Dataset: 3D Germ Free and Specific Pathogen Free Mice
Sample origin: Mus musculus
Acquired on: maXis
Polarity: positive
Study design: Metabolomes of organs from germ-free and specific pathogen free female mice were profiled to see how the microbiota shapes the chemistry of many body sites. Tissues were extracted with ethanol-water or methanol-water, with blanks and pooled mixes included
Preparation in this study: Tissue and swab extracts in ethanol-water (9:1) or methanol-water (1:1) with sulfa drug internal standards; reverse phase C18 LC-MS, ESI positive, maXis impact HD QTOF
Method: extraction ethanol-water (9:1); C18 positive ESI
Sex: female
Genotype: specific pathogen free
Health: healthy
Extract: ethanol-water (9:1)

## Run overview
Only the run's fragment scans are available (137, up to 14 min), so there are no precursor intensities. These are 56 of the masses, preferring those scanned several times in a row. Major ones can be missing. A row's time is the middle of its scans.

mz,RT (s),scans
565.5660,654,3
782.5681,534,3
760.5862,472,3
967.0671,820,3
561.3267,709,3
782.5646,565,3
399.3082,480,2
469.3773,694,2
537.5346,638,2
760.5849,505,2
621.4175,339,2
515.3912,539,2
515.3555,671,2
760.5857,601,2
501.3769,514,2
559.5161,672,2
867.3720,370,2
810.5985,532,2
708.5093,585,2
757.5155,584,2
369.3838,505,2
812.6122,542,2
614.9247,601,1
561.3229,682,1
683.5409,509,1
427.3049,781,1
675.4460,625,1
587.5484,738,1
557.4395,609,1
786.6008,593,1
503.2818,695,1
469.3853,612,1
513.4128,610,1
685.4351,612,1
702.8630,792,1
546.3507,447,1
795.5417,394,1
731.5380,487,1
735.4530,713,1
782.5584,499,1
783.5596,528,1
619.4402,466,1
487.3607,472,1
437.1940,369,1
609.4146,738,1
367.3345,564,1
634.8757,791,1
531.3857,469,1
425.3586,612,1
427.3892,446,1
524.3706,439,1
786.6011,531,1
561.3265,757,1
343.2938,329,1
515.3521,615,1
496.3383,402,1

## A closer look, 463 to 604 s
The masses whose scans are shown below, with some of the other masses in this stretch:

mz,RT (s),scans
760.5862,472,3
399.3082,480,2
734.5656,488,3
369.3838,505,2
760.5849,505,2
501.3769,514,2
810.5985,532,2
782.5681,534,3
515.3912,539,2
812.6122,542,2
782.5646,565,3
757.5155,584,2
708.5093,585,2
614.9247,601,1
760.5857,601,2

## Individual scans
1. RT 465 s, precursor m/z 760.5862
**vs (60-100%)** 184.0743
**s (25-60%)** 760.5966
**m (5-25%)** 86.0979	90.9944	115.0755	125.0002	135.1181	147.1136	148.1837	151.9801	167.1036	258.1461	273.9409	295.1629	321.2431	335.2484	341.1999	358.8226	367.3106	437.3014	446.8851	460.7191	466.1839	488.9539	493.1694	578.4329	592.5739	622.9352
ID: Level 3: PC 34:1 | C42H82NO8P | [M+H]+.
Peak formulas, by exact mass:
  115.0755 = C6H11O2+
  125.0002 = C2H6O4P+
  184.0743 = C5H15NO4P+
  258.1461 = C9H25NO5P+
  321.2431 = C20H33O3+
  341.1999 = C21H27NO3+•
  437.3014 = C22H46O6P+

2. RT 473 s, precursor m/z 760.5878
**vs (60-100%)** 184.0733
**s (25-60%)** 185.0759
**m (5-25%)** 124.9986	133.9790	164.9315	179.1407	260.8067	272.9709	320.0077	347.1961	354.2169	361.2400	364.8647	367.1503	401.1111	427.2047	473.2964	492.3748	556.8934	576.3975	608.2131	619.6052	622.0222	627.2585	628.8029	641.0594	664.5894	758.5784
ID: Level 3: PC 34:1 | C42H82NO8P | [M+H]+.
Peak formulas, by exact mass:
  184.0733 = C5H15NO4P+
  347.1961 = C17H32O5P+
  619.6052 = C41H79O3+ loss of CH4NO5P
  664.5894 = C41H78NO5+ loss of CH5O3P

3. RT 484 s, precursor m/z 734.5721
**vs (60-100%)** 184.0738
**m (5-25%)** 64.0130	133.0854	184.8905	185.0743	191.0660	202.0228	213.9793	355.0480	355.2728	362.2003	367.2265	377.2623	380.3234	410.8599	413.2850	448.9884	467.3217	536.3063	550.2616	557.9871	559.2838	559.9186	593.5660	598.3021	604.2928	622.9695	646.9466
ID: [M+H]+ of PC 32:0, C40H80NO8P (rule-based lipid annotation).
Peak formulas, by exact mass:
  184.0738 = C5H15NO4P+
  362.2003 = C21H31O3P+•

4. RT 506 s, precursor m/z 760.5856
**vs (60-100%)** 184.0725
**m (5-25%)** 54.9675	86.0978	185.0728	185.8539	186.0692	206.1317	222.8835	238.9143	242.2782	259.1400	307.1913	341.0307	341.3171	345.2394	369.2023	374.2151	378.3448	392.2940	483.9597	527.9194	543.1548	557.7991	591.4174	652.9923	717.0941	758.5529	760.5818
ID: PC 34:1, C42H82NO8P, [M+H]+; phosphatidylcholine by its class-specific fragments. Sum composition; the individual chains are not resolved.
Peak formulas, by exact mass:
  184.0725 = C5H15NO4P+
  307.1913 = C18H27O4+
  369.2023 = C16H34O7P+
  760.5818 = C42H83NO8P+ (precursor)

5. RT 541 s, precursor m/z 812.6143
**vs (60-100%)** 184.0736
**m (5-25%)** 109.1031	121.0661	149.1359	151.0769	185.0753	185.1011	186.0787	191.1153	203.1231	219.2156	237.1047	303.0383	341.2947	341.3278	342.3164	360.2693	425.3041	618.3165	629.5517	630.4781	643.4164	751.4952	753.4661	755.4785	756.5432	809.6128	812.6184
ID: Lipid: PC 38:3 (C46H86NO8P, [M+H]+). Only the total of carbons and double bonds is known.
Peak formulas, by exact mass:
  184.0736 = C5H15NO4P+
  342.3164 = C24H40N+
  360.2693 = C26H34N+
  629.5517 = C41H73O4+ loss of C5H14NO4P
  812.6184 = C46H87NO8P+ (precursor)

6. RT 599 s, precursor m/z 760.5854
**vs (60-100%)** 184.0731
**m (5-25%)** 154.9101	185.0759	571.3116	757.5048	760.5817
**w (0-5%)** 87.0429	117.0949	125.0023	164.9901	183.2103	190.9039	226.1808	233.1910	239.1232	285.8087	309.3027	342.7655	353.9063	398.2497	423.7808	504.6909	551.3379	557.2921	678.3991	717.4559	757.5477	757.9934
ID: PC 34:1, C42H82NO8P, [M+H]+; phosphatidylcholine by its class-specific fragments. Only the total of carbons and double bonds is known.
Peak formulas, by exact mass:
  183.2103 = C13H27+
  184.0731 = C5H15NO4P+
  226.1808 = C13H24NO2+
  233.1910 = C16H25O+
  760.5817 = C42H83NO8P+ (precursor)

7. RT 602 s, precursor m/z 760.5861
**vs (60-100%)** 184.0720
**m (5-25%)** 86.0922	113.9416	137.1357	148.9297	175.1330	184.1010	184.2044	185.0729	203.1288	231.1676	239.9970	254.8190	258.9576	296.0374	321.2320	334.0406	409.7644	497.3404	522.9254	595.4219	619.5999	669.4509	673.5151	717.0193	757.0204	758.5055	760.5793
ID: Lipid: PC 34:1 (C42H82NO8P, [M+H]+). Sum composition; the individual chains are not resolved.
Peak formulas, by exact mass:
  175.1330 = C9H19O3+
  203.1288 = C10H19O4+
  619.5999 = C41H79O3+ loss of CH4NO5P
  673.5151 = C38H74O7P+ loss of C4H9NO
  760.5793 = C42H83NO8P+ (precursor)

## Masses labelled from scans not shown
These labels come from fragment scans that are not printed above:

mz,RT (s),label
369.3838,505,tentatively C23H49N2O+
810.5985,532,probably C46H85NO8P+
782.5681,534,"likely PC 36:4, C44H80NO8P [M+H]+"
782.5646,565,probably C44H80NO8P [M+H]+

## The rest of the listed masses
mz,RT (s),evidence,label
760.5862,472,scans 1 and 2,"PC 34:1, C42H82NO8P [M+H]+"
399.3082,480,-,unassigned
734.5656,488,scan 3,"PC 32:0, C40H80NO8P [M+H]+"
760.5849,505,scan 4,"PC 34:1, C42H82NO8P [M+H]+"
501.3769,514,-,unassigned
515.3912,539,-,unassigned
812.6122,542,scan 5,"PC 38:3, C46H86NO8P [M+H]+"
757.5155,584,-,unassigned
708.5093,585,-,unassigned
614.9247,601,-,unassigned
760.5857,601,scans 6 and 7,"PC 34:1, C42H82NO8P [M+H]+"